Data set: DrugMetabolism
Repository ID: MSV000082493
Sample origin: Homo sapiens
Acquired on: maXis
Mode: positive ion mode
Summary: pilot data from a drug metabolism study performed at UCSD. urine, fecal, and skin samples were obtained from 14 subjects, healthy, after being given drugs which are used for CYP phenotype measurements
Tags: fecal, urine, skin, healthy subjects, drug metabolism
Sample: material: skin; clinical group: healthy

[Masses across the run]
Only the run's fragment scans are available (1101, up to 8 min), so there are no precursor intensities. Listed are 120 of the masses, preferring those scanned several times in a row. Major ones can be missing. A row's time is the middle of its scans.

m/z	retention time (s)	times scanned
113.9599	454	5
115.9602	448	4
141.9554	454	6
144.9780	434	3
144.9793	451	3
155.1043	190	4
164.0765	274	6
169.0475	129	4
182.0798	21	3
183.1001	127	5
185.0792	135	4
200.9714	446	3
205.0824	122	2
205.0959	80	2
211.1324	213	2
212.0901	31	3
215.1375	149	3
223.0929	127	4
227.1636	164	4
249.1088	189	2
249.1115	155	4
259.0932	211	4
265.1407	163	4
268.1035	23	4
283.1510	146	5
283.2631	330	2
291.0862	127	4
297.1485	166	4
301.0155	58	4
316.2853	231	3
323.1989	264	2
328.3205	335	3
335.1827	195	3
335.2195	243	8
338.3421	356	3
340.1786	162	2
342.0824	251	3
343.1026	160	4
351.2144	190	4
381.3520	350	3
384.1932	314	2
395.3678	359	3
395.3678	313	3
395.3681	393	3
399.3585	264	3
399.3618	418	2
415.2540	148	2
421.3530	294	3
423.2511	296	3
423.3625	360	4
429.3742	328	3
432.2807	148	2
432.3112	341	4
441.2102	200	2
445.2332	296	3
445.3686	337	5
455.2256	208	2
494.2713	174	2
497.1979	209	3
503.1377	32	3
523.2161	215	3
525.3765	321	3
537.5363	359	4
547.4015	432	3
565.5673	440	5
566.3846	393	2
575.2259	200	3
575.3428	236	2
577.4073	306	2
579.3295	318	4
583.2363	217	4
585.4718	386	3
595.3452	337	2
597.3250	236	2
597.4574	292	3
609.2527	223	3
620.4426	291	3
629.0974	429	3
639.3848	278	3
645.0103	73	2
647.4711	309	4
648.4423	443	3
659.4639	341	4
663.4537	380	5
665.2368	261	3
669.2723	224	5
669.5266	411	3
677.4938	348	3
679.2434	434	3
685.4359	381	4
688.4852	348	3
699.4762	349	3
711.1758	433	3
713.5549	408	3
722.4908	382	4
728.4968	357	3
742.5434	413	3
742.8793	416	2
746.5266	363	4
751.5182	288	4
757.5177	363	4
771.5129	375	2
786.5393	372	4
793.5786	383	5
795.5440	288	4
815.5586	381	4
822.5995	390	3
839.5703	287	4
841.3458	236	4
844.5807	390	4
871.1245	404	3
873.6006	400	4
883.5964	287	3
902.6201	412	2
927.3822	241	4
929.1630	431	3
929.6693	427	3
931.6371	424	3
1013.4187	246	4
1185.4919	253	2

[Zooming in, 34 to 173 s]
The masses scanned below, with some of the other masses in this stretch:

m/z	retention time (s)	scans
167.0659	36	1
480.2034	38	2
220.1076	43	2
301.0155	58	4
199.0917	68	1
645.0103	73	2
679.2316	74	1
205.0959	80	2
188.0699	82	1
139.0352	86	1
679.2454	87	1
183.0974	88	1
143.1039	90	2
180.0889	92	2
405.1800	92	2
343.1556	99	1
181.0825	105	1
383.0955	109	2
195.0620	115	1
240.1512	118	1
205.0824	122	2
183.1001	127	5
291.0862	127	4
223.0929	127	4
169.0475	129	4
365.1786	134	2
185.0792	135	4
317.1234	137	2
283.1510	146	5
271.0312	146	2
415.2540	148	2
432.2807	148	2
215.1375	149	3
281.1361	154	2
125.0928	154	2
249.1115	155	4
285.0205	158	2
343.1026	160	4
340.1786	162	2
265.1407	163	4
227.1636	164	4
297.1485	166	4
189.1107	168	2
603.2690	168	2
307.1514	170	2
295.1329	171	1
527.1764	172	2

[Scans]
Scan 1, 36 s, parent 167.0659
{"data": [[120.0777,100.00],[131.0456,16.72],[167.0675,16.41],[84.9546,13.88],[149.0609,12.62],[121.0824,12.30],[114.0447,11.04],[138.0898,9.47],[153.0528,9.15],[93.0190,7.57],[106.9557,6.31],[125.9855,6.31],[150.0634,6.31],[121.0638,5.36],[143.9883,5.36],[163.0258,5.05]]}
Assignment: Ion formula probably C4H11N2O5+. This ion alone may not settle the call. Much of the strong signal is not assigned to this ion.

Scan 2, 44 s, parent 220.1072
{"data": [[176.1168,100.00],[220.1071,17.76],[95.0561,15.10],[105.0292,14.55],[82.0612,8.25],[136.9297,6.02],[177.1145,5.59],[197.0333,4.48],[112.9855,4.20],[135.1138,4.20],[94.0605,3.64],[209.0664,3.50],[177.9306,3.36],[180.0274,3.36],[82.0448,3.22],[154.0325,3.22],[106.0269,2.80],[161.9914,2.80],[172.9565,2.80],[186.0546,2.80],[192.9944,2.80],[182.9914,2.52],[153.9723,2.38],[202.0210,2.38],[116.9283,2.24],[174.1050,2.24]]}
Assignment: Ion formula probably C11H14N3O2+. The call may need more than this one scan. Estimated probability 0.60.
Annotated peaks:
  176.1168 C10H14N3+ loss of CO2
  220.1071 C11H14N3O2+ (precursor)

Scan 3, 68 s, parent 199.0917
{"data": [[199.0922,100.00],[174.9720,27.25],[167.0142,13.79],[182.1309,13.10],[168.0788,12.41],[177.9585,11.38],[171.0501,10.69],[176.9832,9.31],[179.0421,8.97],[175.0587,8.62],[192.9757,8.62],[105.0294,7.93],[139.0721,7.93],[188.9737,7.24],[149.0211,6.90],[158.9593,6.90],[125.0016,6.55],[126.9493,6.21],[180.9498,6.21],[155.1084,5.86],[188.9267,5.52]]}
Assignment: Ion formula probably C8H16NaO4+. This ion alone may not settle the call.

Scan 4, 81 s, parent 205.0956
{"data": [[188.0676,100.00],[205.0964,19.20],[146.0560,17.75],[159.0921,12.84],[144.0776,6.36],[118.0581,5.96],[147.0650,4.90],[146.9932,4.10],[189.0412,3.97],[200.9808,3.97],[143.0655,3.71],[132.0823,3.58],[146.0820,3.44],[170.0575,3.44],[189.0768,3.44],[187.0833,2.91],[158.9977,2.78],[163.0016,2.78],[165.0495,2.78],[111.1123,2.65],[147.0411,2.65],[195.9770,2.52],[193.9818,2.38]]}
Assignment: Ion formula C11H13N2O2+; adduct and structure open. This scan alone may not settle the call.

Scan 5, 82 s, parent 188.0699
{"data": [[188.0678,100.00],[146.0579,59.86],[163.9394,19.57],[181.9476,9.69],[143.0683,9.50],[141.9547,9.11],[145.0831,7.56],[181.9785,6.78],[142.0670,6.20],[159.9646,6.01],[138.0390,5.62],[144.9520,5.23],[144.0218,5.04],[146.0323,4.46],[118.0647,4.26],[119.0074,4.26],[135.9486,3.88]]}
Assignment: Ion formula C11H10NO2+; adduct and structure open.

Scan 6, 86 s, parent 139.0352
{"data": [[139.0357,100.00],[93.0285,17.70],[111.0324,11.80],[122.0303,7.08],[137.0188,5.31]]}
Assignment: Ion formula C5H8NaO3+; adduct and structure open. This scan alone may not settle the call.

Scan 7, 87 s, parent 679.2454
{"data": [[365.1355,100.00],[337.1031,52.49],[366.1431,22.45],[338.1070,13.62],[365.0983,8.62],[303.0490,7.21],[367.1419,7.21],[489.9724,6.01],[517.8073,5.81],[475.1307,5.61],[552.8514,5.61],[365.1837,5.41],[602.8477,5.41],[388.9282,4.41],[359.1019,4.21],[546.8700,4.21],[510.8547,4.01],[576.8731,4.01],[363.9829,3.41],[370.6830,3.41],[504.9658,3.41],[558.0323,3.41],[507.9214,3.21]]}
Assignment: Ion formula probably C35H35N8O5S+. This scan alone may not settle the call. Estimated probability 0.68.
Possible structures for C35H34N8O5S [M+H]+ (probability):
  [C-]#[N+]C(=Cc1cc2c(s1)-c1ccc(N(C)CCOC(=O)NCc3ccc(COc4nc(N)nc5nc[nH]c45)cc3)cc1C2(C)C)C(=O)OC: 0.10
  COC(=O)C(C#N)=Cc1cc2c(s1)-c1ccc(N(C)CCOC(=O)NCc3ccc(COc4nc(N)nc5nc[nH]c45)cc3)cc1C2(C)C: 0.04
  not listed: 0.86

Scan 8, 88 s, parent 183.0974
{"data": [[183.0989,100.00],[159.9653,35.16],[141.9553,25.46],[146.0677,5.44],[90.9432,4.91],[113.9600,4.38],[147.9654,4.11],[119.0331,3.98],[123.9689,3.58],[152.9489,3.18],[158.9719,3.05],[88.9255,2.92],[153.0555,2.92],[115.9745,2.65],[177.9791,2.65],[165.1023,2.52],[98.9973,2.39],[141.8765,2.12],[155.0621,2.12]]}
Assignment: Reads as inorganic or metal-containing ion. Estimated probability 0.80.

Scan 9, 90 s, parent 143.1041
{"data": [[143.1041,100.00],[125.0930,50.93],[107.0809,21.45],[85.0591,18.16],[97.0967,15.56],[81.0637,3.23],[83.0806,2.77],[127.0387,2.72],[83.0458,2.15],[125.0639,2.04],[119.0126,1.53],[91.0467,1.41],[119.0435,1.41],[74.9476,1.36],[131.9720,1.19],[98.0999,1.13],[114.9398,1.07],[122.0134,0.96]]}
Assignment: Ion formula probably C6H16NaO2+. This ion alone may not settle the call. Estimated probability 0.86.
Annotated peaks:
  83.0458 C3H8NaO+ loss of C3H8O
  125.0930 C6H14NaO+ loss of H2O
  143.1041 C6H16NaO2+ (precursor)

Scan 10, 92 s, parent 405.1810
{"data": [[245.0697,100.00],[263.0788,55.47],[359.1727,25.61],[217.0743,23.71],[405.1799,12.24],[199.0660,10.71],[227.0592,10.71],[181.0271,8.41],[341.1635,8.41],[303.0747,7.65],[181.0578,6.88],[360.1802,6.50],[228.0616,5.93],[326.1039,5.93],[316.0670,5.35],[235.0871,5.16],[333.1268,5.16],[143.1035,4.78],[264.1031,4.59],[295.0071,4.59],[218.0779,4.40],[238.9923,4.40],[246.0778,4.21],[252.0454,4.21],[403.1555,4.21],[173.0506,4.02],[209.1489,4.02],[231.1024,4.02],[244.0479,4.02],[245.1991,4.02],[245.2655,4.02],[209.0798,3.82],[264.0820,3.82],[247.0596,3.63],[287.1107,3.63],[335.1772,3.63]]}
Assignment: Ion formula probably C24H25N2O4+. This scan alone may not settle the call. Estimated probability 0.72.
Annotated peaks:
  217.0743 C15H9N2+
  231.1024 C14H15O3+
  235.0871 C15H11N2O+
  245.0697 C16H9N2O+
  263.0788 C16H11N2O2+
  264.1031 C17H14NO2+
  303.0747 C18H11N2O3+
  341.1635 C23H21N2O+ loss of CH2O2 + H2O
  359.1727 C23H23N2O2+ loss of CH2O2
  405.1799 C24H25N2O4+ (precursor)

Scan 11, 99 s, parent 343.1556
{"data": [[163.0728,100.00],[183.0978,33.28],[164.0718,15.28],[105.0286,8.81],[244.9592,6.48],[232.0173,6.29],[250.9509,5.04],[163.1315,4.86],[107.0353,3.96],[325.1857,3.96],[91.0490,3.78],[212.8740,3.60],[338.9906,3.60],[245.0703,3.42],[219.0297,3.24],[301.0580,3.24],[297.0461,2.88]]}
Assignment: Ion formula C20H23O5+; adduct and structure open. This scan alone may not settle the call. Much of the strong signal is not assigned to this ion.

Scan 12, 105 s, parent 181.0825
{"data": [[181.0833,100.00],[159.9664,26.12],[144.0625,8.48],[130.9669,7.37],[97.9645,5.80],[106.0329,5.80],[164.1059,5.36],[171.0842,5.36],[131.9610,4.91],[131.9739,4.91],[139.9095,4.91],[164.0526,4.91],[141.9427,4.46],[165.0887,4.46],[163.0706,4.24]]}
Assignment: Reads as inorganic or metal-containing ion. This scan alone may not settle the call. Estimated probability 0.76.

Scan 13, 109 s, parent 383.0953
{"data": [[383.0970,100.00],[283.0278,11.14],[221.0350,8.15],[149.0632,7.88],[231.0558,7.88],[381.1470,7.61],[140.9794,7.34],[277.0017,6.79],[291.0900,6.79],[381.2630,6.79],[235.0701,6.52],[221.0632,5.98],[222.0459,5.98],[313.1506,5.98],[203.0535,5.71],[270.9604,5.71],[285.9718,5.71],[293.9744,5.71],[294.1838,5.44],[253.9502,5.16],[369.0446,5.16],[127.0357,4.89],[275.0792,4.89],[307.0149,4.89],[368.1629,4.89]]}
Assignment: Ion formula probably C15H20NaO10+. This scan alone may not settle the call.

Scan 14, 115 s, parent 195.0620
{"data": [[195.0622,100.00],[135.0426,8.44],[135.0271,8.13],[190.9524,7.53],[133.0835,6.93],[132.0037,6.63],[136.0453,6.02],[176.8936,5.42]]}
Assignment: Ion formula probably C8H12NaO4+. This scan alone may not settle the call.

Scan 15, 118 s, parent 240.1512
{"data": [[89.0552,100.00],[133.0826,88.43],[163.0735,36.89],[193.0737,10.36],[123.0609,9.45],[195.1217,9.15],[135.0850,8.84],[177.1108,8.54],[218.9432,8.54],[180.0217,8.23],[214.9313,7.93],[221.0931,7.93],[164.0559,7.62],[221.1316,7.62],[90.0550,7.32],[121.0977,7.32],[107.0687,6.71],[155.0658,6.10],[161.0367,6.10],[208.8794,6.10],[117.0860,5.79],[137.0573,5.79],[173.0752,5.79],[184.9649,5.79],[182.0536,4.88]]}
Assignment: No confident formula. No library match.

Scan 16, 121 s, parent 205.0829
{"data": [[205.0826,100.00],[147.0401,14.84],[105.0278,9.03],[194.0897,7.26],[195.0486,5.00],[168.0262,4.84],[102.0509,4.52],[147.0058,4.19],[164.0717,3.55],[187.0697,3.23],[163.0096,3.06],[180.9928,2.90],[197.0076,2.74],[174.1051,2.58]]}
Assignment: Ion formula probably C10H14NaO3+. This scan alone may not settle the call.

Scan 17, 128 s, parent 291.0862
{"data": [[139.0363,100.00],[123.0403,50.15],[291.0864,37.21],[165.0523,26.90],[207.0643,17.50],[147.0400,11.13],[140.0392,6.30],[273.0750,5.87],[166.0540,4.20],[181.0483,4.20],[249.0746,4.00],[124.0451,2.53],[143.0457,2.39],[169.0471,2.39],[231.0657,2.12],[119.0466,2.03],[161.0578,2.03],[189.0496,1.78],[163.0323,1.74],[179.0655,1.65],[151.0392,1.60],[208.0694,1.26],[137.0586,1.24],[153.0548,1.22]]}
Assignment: Ion formula C15H15O6+; adduct and structure open. This scan alone may not settle the call. Much of the strong signal is not assigned to this ion.

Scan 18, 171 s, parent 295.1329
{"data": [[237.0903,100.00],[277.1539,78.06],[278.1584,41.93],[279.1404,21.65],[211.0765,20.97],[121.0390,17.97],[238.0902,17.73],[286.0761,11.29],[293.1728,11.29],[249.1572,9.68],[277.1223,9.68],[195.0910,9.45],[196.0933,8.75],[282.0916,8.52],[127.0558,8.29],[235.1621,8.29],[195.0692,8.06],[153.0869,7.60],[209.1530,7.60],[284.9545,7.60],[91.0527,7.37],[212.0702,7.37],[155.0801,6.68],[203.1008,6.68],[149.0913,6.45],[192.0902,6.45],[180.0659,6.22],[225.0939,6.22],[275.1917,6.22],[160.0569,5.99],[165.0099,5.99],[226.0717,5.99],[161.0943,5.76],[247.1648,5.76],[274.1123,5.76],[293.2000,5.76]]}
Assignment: Ion formula probably C19H19O3+.

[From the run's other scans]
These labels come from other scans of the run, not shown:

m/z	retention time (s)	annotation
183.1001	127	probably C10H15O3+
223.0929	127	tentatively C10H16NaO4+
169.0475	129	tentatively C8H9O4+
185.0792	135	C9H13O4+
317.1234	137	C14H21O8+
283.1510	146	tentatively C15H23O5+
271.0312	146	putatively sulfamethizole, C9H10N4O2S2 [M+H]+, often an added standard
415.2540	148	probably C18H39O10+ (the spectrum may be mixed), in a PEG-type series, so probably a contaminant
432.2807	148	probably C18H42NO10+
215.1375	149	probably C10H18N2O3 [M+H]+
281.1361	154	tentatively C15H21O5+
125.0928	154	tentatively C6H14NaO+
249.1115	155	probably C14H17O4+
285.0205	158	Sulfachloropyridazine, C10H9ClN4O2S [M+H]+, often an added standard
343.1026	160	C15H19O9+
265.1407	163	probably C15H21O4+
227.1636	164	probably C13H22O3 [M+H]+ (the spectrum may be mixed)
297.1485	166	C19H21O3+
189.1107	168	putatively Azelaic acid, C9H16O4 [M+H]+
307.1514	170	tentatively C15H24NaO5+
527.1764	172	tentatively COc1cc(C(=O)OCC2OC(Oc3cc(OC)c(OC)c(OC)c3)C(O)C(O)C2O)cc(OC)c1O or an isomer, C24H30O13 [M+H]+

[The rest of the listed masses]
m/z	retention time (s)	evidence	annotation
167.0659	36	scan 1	tentatively C4H11N2O5+ (the spectrum may be mixed)
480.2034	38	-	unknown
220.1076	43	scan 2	tentatively C11H14N3O2+
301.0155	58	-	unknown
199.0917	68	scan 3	tentatively C8H16NaO4+
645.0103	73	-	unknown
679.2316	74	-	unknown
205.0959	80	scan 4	probably C11H13N2O2+
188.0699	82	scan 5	probably C11H10NO2+
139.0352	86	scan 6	probably C5H8NaO3+
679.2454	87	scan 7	tentatively C35H35N8O5S+
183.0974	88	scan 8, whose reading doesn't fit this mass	unknown
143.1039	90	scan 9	tentatively C6H16NaO2+
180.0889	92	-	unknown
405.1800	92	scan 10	tentatively C24H25N2O4+
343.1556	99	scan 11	probably C20H23O5+ (the spectrum may be mixed)
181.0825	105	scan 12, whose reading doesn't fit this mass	unknown
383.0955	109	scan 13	tentatively C15H20NaO10+
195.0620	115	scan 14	tentatively C8H12NaO4+
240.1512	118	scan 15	unknown
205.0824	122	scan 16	tentatively C10H14NaO3+
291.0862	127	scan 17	probably C15H15O6+ (the spectrum may be mixed)
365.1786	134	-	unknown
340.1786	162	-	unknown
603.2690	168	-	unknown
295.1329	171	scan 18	tentatively C19H19O3+